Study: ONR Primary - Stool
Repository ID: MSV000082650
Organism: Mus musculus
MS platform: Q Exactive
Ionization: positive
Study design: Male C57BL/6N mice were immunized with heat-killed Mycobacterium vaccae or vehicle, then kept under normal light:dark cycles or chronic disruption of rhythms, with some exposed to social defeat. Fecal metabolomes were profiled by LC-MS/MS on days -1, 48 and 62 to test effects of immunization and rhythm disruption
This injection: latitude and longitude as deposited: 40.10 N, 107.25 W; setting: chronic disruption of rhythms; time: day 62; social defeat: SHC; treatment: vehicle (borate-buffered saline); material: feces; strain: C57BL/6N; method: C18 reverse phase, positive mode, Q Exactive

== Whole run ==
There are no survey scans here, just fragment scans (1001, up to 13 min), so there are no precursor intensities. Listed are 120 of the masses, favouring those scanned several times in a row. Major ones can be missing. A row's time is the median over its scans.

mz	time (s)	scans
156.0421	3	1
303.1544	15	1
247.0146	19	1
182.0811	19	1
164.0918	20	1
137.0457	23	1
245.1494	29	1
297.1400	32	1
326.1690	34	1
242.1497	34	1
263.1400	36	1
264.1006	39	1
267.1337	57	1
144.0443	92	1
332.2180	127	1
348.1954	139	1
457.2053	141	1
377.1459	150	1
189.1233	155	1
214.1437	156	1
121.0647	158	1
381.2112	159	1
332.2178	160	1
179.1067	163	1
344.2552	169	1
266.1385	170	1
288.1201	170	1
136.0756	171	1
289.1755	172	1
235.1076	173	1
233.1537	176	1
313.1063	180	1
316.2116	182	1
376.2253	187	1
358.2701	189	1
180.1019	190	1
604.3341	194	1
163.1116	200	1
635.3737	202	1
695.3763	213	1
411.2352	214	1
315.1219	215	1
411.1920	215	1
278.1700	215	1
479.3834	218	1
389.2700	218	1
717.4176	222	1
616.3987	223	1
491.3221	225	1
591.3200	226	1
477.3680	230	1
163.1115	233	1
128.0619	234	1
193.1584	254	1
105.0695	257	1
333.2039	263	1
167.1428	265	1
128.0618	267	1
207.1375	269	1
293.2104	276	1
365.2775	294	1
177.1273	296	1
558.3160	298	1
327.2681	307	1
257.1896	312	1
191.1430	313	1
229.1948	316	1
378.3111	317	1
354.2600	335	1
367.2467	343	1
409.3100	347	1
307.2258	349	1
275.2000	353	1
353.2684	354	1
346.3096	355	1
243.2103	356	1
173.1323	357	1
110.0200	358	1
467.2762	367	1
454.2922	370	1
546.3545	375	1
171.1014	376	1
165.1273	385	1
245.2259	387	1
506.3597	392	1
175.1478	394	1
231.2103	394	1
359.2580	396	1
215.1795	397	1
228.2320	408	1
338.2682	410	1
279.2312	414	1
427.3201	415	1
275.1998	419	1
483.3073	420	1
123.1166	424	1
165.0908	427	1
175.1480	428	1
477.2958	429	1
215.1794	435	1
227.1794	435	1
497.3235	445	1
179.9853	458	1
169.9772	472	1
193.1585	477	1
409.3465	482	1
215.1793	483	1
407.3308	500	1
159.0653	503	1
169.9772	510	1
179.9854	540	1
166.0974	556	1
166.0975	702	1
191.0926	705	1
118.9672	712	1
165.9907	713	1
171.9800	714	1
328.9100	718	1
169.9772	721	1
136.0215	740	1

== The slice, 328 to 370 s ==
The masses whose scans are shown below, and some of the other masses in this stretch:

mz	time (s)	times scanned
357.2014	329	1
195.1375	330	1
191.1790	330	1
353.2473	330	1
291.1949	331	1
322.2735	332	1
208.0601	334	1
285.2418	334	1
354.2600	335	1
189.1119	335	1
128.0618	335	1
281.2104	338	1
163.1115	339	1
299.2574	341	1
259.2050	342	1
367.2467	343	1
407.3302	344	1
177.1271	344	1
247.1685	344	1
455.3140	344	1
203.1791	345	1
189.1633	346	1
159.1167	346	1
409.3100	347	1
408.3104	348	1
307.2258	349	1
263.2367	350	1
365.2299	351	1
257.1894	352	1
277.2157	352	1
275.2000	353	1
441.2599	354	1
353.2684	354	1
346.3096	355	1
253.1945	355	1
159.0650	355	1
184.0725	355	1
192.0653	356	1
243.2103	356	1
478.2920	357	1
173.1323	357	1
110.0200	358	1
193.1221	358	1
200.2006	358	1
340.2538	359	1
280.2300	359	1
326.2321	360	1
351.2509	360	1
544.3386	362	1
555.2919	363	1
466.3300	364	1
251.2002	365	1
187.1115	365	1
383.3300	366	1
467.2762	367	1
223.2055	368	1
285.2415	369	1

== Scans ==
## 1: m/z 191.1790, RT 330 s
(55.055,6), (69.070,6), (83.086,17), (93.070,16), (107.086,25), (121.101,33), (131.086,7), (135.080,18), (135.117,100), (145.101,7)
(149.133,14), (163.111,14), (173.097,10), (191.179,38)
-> Ion formula C14H23+; adduct and structure open. Estimated probability 1.00.
Peak formulas, by exact mass: 191.179 C14H23+ (precursor); 149.133 C11H17+ loss of C3H6; 135.117 C10H15+ loss of C4H8; 121.101 C9H13+ loss of C5H10; 107.086 C8H11+ loss of C6H12; 93.070 C7H9+ loss of C7H14; 83.086 C6H11+ loss of C8H12; 69.070 C5H9+ loss of C9H14; 55.055 C4H7+ loss of C10H16
Chance of each structure for C14H24O [M+H-H2O]+: C=C(C)CC1(O)C2(C)CCC(C2)C1(C)C, p=0.08; 2-methyl-4-(2,6,6-trimethylcyclohexen-1-yl)but-3-en-2-ol, CC1=C(C=CC(C)(C)O)C(C)(C)CCC1, p=0.06; 3,7-dimethyldodeca-1,6,10-trien-3-ol, C=CC(C)(O)CCC=C(C)CCC=CC, p=0.03; not listed, p=0.83

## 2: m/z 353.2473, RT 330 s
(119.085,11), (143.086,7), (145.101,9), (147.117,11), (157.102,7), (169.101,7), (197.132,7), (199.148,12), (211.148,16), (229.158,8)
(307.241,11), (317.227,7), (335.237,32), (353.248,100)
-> Ion formula C24H33O2+; adduct and structure open. Estimated probability 1.00. Class: Steroids and steroid derivatives.
Peak formulas, by exact mass: 353.248 C24H33O2+ (precursor); 335.237 C24H31O+ loss of H2O; 317.227 C24H29+ loss of 2 H2O; 307.241 C23H31+ loss of CH2O2; 229.158 C16H21O+ loss of C8H12O; 211.148 C16H19+ loss of C8H14O2; 199.148 C15H19+ loss of C9H14O2; 197.132 C15H17+ loss of C9H16O2; 169.101 C13H13+ loss of C11H20O2; 157.102 C12H13+ loss of C12H20O2; 147.117 C11H15+; 145.101 C11H13+; 143.086 C11H11+; 119.085 C9H11+

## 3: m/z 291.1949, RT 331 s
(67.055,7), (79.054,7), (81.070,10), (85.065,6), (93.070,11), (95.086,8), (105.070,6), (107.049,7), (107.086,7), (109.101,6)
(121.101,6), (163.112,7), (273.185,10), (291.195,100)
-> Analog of FA 18:4; mass difference +13.9793, +O -H2. Ion C18H27O3+, neutral C18H26O3. The link is tentative.
Peak formulas, by exact mass: 291.195 C18H27O3+ (precursor); 273.185 C18H25O2+ loss of H2O; 163.112 C11H15O+ loss of C7H12O2; 121.101 C9H13+ loss of C9H14O3; 109.101 C8H13+ loss of C10H14O3; 107.086 C8H11+ loss of C10H16O3; 107.049 C7H7O+ loss of C11H20O2; 105.070 C8H9+ loss of C10H18O3; 95.086 C7H11+ loss of C11H16O3; 93.070 C7H9+ loss of C11H18O3; 85.065 C5H9O+; 81.070 C6H9+; 79.054 C6H7+; 67.055 C5H7+

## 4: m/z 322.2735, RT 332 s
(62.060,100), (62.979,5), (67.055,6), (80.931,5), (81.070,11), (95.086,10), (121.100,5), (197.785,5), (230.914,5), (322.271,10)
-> Ion C20H36NO2+, likely [M+H]+ of C20H35NO2; structure open. Estimated probability 0.96.
Peak formulas, by exact mass: 322.271 C20H36NO2+ (precursor); 121.100 C9H13+; 95.086 C7H11+; 81.070 C6H9+; 67.055 C5H7+; 62.060 C2H8NO+

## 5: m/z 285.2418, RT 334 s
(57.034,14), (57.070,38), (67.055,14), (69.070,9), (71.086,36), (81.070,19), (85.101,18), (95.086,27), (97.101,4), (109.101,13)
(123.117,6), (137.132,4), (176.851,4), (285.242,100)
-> C17H34O4, seen as [M+H-H2O]+: MG 14:0.
Peak formulas, by exact mass: 285.242 C17H33O3+ (precursor); 137.132 C10H17+ loss of C7H16O3; 123.117 C9H15+ loss of C8H18O3; 109.101 C8H13+ loss of C9H20O3; 97.101 C7H13+ loss of C10H20O3; 95.086 C7H11+ loss of C10H22O3; 85.101 C6H13+; 81.070 C6H9+; 71.086 C5H11+; 69.070 C5H9+; 67.055 C5H7+; 57.070 C4H9+; 57.034 C3H5O+

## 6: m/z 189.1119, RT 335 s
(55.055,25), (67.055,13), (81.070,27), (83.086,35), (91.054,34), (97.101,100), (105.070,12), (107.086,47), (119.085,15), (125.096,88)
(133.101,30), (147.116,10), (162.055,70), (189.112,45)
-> Ion C9H17O4+, likely [M+H]+ of C9H16O4; structure open. Estimated probability 0.83.
Peak formulas, by exact mass: 189.112 C9H17O4+ (precursor); 125.096 C8H13O+ loss of CH2O2 + H2O; 107.086 C8H11+; 105.070 C8H9+; 97.101 C7H13+ loss of C2H4O4; 91.054 C7H7+; 83.086 C6H11+ loss of C3H6O4; 81.070 C6H9+ loss of C3H8O4; 67.055 C5H7+ loss of C4H10O4; 55.055 C4H7+ loss of C5H10O4

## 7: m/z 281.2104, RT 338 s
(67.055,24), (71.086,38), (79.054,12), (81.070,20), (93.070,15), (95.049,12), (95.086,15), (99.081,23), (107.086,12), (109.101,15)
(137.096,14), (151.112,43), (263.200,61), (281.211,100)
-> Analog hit: FA 18:3;O | [M+H]+ | delta -14.0157 | -CH2. So [M+H]+ of C17H28O3. Probably one CH2 fewer (demethylated form or lower homolog); the site is not known. The formula is firmer than the structure.
Peak formulas, by exact mass: 281.211 C17H29O3+ (precursor); 263.200 C17H27O2+ loss of H2O; 151.112 C10H15O+ loss of C7H14O2; 137.096 C9H13O+ loss of C8H16O2; 109.101 C8H13+ loss of C9H16O3; 107.086 C8H11+ loss of C9H18O3; 99.081 C6H11O+ loss of C11H18O2; 95.086 C7H11+ loss of C10H18O3; 95.049 C6H7O+ loss of C11H22O2; 93.070 C7H9+ loss of C10H20O3; 81.070 C6H9+; 79.054 C6H7+; 71.086 C5H11+; 67.055 C5H7+

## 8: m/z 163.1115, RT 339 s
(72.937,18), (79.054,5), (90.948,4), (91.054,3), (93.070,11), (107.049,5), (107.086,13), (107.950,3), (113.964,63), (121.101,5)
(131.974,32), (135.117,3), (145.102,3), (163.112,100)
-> Best ion formula, uncertain: C11H15O+.

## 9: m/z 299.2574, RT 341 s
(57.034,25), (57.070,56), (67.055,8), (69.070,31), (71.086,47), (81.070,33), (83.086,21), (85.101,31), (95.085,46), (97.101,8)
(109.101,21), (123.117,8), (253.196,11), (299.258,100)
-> Ion formula C18H35O3+; adduct and structure open. Estimated probability 1.00. Class: Glycerolipids.
Peak formulas, by exact mass: 299.258 C18H35O3+ (precursor); 123.117 C9H15+ loss of C9H20O3; 109.101 C8H13+ loss of C10H22O3; 97.101 C7H13+; 95.085 C7H11+; 85.101 C6H13+; 83.086 C6H11+; 81.070 C6H9+; 71.086 C5H11+; 69.070 C5H9+; 67.055 C5H7+; 57.070 C4H9+; 57.034 C3H5O+

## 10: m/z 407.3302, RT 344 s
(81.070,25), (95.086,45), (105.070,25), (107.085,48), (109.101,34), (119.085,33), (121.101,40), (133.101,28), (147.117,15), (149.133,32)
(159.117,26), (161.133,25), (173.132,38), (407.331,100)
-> Ion formula C29H43O+; adduct and structure open. Estimated probability 0.99.
Peak formulas, by exact mass: 407.331 C29H43O+ (precursor); 173.132 C13H17+; 161.133 C12H17+; 159.117 C12H15+; 149.133 C11H17+; 147.117 C11H15+; 133.101 C10H13+; 121.101 C9H13+; 119.085 C9H11+; 109.101 C8H13+; 107.085 C8H11+; 105.070 C8H9+; 95.086 C7H11+; 81.070 C6H9+

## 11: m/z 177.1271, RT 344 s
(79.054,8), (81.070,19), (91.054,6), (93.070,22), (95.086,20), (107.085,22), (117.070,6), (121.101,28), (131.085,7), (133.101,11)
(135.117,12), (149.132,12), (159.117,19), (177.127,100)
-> Ion formula C12H17O+; adduct and structure open. Estimated probability 1.00.
Peak formulas, by exact mass: 177.127 C12H17O+ (precursor); 159.117 C12H15+ loss of H2O; 149.132 C11H17+ loss of CO; 135.117 C10H15+ loss of C2H2O; 133.101 C10H13+ loss of C2H4O; 131.085 C10H11+ loss of C2H6O; 121.101 C9H13+ loss of C3H4O; 117.070 C9H9+ loss of C3H8O; 107.085 C8H11+ loss of C4H6O; 95.086 C7H11+ loss of C5H6O; 93.070 C7H9+ loss of C5H8O; 91.054 C7H7+ loss of C5H10O; 81.070 C6H9+ loss of C6H8O; 79.054 C6H7+ loss of C6H10O

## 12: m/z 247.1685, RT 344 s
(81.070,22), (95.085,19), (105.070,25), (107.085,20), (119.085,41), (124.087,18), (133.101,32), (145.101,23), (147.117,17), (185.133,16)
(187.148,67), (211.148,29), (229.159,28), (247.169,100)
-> Ion formula C16H23O2+; adduct and structure open. Possibly formed in the source. Estimated probability 1.00.
Peak formulas, by exact mass: 247.169 C16H23O2+ (precursor); 229.159 C16H21O+ loss of H2O; 211.148 C16H19+ loss of 2 H2O; 187.148 C14H19+ loss of C2H4O2; 185.133 C14H17+ loss of C2H6O2; 147.117 C11H15+ loss of C5H8O2; 145.101 C11H13+ loss of C5H10O2; 133.101 C10H13+ loss of C6H10O2; 119.085 C9H11+ loss of C7H12O2; 107.085 C8H11+ loss of C8H12O2; 105.070 C8H9+ loss of C8H14O2; 95.085 C7H11+ loss of C9H12O2; 81.070 C6H9+ loss of C10H14O2

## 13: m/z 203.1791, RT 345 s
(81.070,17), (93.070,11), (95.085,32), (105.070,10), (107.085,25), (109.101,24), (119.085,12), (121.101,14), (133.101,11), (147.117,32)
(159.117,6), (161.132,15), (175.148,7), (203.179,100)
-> Ion formula C15H23+; adduct and structure open. Estimated probability 1.00.
Peak formulas, by exact mass: 203.179 C15H23+ (precursor); 175.148 C13H19+ loss of C2H4; 161.132 C12H17+ loss of C3H6; 159.117 C12H15+ loss of C3H8; 147.117 C11H15+ loss of C4H8; 133.101 C10H13+ loss of C5H10; 121.101 C9H13+ loss of C6H10; 119.085 C9H11+ loss of C6H12; 109.101 C8H13+ loss of C7H10; 107.085 C8H11+ loss of C7H12; 105.070 C8H9+ loss of C7H14; 95.085 C7H11+ loss of C8H12; 93.070 C7H9+ loss of C8H14; 81.070 C6H9+ loss of C9H14

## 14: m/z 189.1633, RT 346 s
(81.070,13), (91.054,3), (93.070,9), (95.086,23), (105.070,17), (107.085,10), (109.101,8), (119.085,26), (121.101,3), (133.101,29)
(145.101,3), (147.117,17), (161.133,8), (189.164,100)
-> Ion formula C14H21+; adduct and structure open. Estimated probability 1.00.
Peak formulas, by exact mass: 189.164 C14H21+ (precursor); 161.133 C12H17+ loss of C2H4; 147.117 C11H15+ loss of C3H6; 145.101 C11H13+ loss of C3H8; 133.101 C10H13+ loss of C4H8; 121.101 C9H13+ loss of C5H8; 119.085 C9H11+ loss of C5H10; 109.101 C8H13+ loss of C6H8; 107.085 C8H11+ loss of C6H10; 105.070 C8H9+ loss of C6H12; 95.086 C7H11+ loss of C7H10; 93.070 C7H9+ loss of C7H12; 91.054 C7H7+ loss of C7H14; 81.070 C6H9+ loss of C8H12

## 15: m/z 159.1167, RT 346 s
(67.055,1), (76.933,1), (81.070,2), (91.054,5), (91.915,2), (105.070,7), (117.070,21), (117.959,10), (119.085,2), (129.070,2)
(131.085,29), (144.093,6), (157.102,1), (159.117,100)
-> Ion formula C12H15+; adduct and structure open. Estimated probability 1.00.
Peak formulas, by exact mass: 159.117 C12H15+ (precursor); 144.093 C11H12+•; 131.085 C10H11+ loss of C2H4; 129.070 C10H9+ loss of C2H6; 119.085 C9H11+ loss of C3H4; 117.070 C9H9+ loss of C3H6; 105.070 C8H9+ loss of C4H6; 91.054 C7H7+ loss of C5H8; 81.070 C6H9+ loss of C6H6; 67.055 C5H7+ loss of C7H8

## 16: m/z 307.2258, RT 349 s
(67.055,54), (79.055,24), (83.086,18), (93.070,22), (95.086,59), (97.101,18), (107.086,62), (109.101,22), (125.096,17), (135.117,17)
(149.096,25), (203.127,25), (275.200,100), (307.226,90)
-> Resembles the [M+H-2H2O]+ spectrum of FA 18:2;O3 (m/z 293.2111); the precursor differs by +CH2. Ion formula C19H31O3+. The scaffold is a hypothesis.
Peak formulas, by exact mass: 307.226 C19H31O3+ (precursor); 275.200 C18H27O2+ loss of CH4O; 149.096 C10H13O+ loss of C9H18O2; 135.117 C10H15+ loss of C9H16O3; 125.096 C8H13O+ loss of C11H18O2; 109.101 C8H13+ loss of C11H18O3; 107.086 C8H11+; 97.101 C7H13+; 95.086 C7H11+; 93.070 C7H9+; 83.086 C6H11+; 79.055 C6H7+; 67.055 C5H7+

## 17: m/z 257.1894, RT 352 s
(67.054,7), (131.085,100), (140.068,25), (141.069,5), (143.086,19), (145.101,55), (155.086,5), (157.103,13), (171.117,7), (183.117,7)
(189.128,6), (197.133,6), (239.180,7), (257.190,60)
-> Ion formula C18H25O+; adduct and structure open. Estimated probability 0.99.
Peak formulas, by exact mass: 257.190 C18H25O+ (precursor); 239.180 C18H23+ loss of H2O; 197.133 C15H17+ loss of C3H8O; 189.128 C13H17O+ loss of C5H8; 183.117 C14H15+ loss of C4H10O; 171.117 C13H15+ loss of C5H10O; 155.086 C12H11+ loss of C6H14O; 145.101 C11H13+ loss of C7H12O; 143.086 C11H11+ loss of C7H14O; 131.085 C10H11+ loss of C8H14O; 67.054 C5H7+ loss of C13H18O

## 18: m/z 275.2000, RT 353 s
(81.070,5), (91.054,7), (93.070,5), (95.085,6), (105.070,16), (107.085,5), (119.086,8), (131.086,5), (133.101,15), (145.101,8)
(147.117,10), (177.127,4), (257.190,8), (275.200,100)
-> Ion formula C18H27O2+; adduct and structure open. Estimated probability 1.00. Class: Fatty Acyls.
Peak formulas, by exact mass: 275.200 C18H27O2+ (precursor); 257.190 C18H25O+ loss of H2O; 177.127 C12H17O+ loss of C6H10O; 147.117 C11H15+ loss of C7H12O2; 145.101 C11H13+ loss of C7H14O2; 133.101 C10H13+ loss of C8H14O2; 131.086 C10H11+ loss of C8H16O2; 119.086 C9H11+ loss of C9H16O2; 107.085 C8H11+ loss of C10H16O2; 105.070 C8H9+ loss of C10H18O2; 95.085 C7H11+ loss of C11H16O2; 93.070 C7H9+ loss of C11H18O2; 91.054 C7H7+ loss of C11H20O2; 81.070 C6H9+ loss of C12H18O2

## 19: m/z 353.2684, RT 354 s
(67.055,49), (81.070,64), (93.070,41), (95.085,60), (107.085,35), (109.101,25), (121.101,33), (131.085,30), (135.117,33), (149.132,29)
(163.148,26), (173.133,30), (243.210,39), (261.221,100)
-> [M+H]+ of MG 18:3, C21H36O4. Estimated probability 0.93.
Peak formulas, by exact mass: 261.221 C18H29O+ loss of C3H8O3; 243.210 C18H27+; 173.133 C13H17+; 163.148 C12H19+ loss of C9H18O4; 149.132 C11H17+; 135.117 C10H15+; 131.085 C10H11+; 121.101 C9H13+; 109.101 C8H13+; 107.085 C8H11+; 95.085 C7H11+; 93.070 C7H9+; 81.070 C6H9+; 67.055 C5H7+

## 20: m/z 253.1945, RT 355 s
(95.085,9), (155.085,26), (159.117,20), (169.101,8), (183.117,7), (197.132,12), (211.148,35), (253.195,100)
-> Ion formula C19H25+; adduct and structure open. Estimated probability 1.00.
Peak formulas, by exact mass: 253.195 C19H25+ (precursor); 211.148 C16H19+ loss of C3H6; 197.132 C15H17+ loss of C4H8; 183.117 C14H15+ loss of C5H10; 169.101 C13H13+ loss of C6H12; 159.117 C12H15+ loss of C7H10; 155.085 C12H11+ loss of C7H14; 95.085 C7H11+ loss of C12H14

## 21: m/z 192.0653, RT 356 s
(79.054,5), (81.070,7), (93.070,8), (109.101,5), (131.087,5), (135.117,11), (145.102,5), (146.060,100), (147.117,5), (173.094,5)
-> Ion C10H10NO3+, likely [M+H]+ of C10H9NO3; structure open. Estimated probability 0.96.
Peak formulas, by exact mass: 146.060 C9H8NO+ loss of CH2O2; 93.070 C7H9+ loss of C3HNO3; 79.054 C6H7+ loss of C4H3NO3
Chance of each structure for C10H9NO3 [M+H]+: 5-hydroxyindole-3-acetic acid, O=C(O)Cc1c[nH]c2ccc(O)cc12, p=0.15; not listed, p=0.85

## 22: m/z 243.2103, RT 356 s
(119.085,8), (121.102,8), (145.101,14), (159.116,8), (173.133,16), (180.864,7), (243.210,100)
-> Ion formula C18H27+; adduct and structure open. Estimated probability 0.97.
Peak formulas, by exact mass: 243.210 C18H27+ (precursor); 173.133 C13H17+ loss of C5H10; 145.101 C11H13+ loss of C7H14; 121.102 C9H13+ loss of C9H14; 119.085 C9H11+ loss of C9H16

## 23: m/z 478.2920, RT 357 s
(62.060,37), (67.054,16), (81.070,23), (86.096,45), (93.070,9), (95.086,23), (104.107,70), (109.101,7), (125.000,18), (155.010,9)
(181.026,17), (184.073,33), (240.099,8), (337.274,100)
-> Ion formula C23H45NO7P+; adduct and structure open. Estimated probability 1.00.
Peak formulas, by exact mass: 337.274 C21H37O3+ loss of C2H8NO4P; 240.099 C8H19NO5P+; 184.073 C5H15NO4P+; 181.026 C5H10O5P+; 155.010 C3H8O5P+; 125.000 C2H6O4P+; 109.101 C8H13+; 104.107 C5H14NO+; 95.086 C7H11+; 93.070 C7H9+; 86.096 C5H12N+; 81.070 C6H9+; 67.054 C5H7+; 62.060 C2H8NO+

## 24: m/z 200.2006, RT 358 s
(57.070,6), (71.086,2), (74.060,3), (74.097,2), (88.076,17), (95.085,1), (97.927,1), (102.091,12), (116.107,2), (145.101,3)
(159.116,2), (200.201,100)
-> Ion formula C12H26NO+; adduct and structure open. Estimated probability 1.00. Class: Fatty Acyls.
Peak formulas, by exact mass: 200.201 C12H26NO+ (precursor); 116.107 C6H14NO+ loss of C6H12; 102.091 C5H12NO+ loss of C7H14; 95.085 C7H11+; 88.076 C4H10NO+ loss of C8H16; 74.097 C4H12N+ loss of C8H14O; 74.060 C3H8NO+ loss of C9H18; 71.086 C5H11+ loss of C7H15NO; 57.070 C4H9+ loss of C8H17NO

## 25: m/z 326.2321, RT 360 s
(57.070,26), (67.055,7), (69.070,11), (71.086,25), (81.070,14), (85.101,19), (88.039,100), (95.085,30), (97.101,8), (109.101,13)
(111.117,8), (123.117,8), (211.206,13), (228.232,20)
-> Ion formula C18H32NO4+; adduct and structure open. Estimated probability 1.00. Class: Carboxylic acids and derivatives.
Peak formulas, by exact mass: 228.232 C14H30NO+ loss of C4H2O3; 211.206 C14H27O+ loss of C4H5NO3; 123.117 C9H15+; 111.117 C8H15+; 109.101 C8H13+; 97.101 C7H13+; 95.085 C7H11+; 88.039 C3H6NO2+; 85.101 C6H13+; 81.070 C6H9+; 71.086 C5H11+; 69.070 C5H9+; 67.055 C5H7+; 57.070 C4H9+

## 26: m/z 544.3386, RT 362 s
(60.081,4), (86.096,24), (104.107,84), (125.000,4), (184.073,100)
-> Fragments are those of a lysophosphatidylcholine. Mass fits LPC 20:4, C28H50NO7P, as [M+H]+.
Peak formulas, by exact mass: 184.073 C5H15NO4P+; 125.000 C2H6O4P+; 104.107 C5H14NO+; 86.096 C5H12N+; 60.081 C3H10N+

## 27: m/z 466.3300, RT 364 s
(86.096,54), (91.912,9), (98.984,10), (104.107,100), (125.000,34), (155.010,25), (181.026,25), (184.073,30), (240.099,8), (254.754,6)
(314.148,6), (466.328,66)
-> Ion C23H49NO6P+, likely [M+H]+ of C23H48NO6P; structure open. Estimated probability 0.94. Class: Glycerophospholipids.
Peak formulas, by exact mass: 466.328 C23H49NO6P+ (precursor); 240.099 C8H19NO5P+; 184.073 C5H15NO4P+; 181.026 C5H10O5P+; 155.010 C3H8O5P+; 125.000 C2H6O4P+; 104.107 C5H14NO+; 98.984 H4O4P+; 86.096 C5H12N+

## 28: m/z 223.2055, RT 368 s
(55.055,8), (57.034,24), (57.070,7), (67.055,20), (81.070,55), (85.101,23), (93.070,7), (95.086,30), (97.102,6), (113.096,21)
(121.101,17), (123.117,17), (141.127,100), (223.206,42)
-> Ion formula C15H27O+; adduct and structure open. Estimated probability 1.00.
Peak formulas, by exact mass: 223.206 C15H27O+ (precursor); 141.127 C9H17O+ loss of C6H10; 123.117 C9H15+ loss of C6H12O; 121.101 C9H13+ loss of C6H14O; 113.096 C7H13O+ loss of C8H14; 97.102 C7H13+ loss of C8H14O; 95.086 C7H11+ loss of C8H16O; 93.070 C7H9+ loss of C8H18O; 85.101 C6H13+ loss of C9H14O; 81.070 C6H9+ loss of C9H18O; 67.055 C5H7+ loss of C10H20O; 57.070 C4H9+ loss of C11H18O; 57.034 C3H5O+ loss of C12H22; 55.055 C4H7+ loss of C11H20O

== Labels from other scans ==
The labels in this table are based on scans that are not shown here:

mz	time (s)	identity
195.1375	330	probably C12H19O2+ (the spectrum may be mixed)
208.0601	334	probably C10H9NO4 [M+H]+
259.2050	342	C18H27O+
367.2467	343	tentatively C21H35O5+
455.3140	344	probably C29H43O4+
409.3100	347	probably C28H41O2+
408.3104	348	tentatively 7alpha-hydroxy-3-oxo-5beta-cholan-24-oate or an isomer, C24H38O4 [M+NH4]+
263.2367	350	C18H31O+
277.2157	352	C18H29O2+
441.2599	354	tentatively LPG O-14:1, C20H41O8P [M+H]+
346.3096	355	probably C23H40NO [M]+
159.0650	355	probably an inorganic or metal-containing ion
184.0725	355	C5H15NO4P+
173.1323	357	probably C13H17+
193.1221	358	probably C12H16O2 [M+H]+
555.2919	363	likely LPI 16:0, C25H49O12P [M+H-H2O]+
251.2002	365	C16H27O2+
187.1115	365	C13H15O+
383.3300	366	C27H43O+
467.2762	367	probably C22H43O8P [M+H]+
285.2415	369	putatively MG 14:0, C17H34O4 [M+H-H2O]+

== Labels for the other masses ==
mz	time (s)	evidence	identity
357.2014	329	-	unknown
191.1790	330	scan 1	C14H23+
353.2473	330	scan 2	C24H33O2+
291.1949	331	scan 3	C18H27O3+
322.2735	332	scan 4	probably C20H35NO2 [M+H]+
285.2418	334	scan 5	putatively MG 14:0, C17H34O4 [M+H-H2O]+
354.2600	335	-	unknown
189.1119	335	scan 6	probably C9H16O4 [M+H]+
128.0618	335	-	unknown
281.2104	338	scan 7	probably C17H28O3 [M+H]+
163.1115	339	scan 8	tentatively C11H15O+
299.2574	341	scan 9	C18H35O3+
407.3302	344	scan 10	C29H43O+
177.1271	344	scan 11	C12H17O+
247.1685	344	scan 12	C16H23O2+
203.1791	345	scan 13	C15H23+
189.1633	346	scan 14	C14H21+
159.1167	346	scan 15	C12H15+
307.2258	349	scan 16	C19H31O3+
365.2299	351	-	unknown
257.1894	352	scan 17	C18H25O+
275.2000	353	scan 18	C18H27O2+
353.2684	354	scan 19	MG 18:3, C21H36O4 [M+H]+
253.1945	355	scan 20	C19H25+
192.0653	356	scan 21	probably C10H9NO3 [M+H]+
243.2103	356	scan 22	C18H27+
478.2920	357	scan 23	C23H45NO7P+
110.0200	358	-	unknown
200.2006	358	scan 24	C12H26NO+
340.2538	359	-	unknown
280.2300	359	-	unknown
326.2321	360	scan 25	C18H32NO4+
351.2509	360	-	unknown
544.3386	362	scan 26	LPC 20:4, C28H50NO7P [M+H]+
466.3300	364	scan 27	probably C23H48NO6P [M+H]+
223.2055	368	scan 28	C15H27O+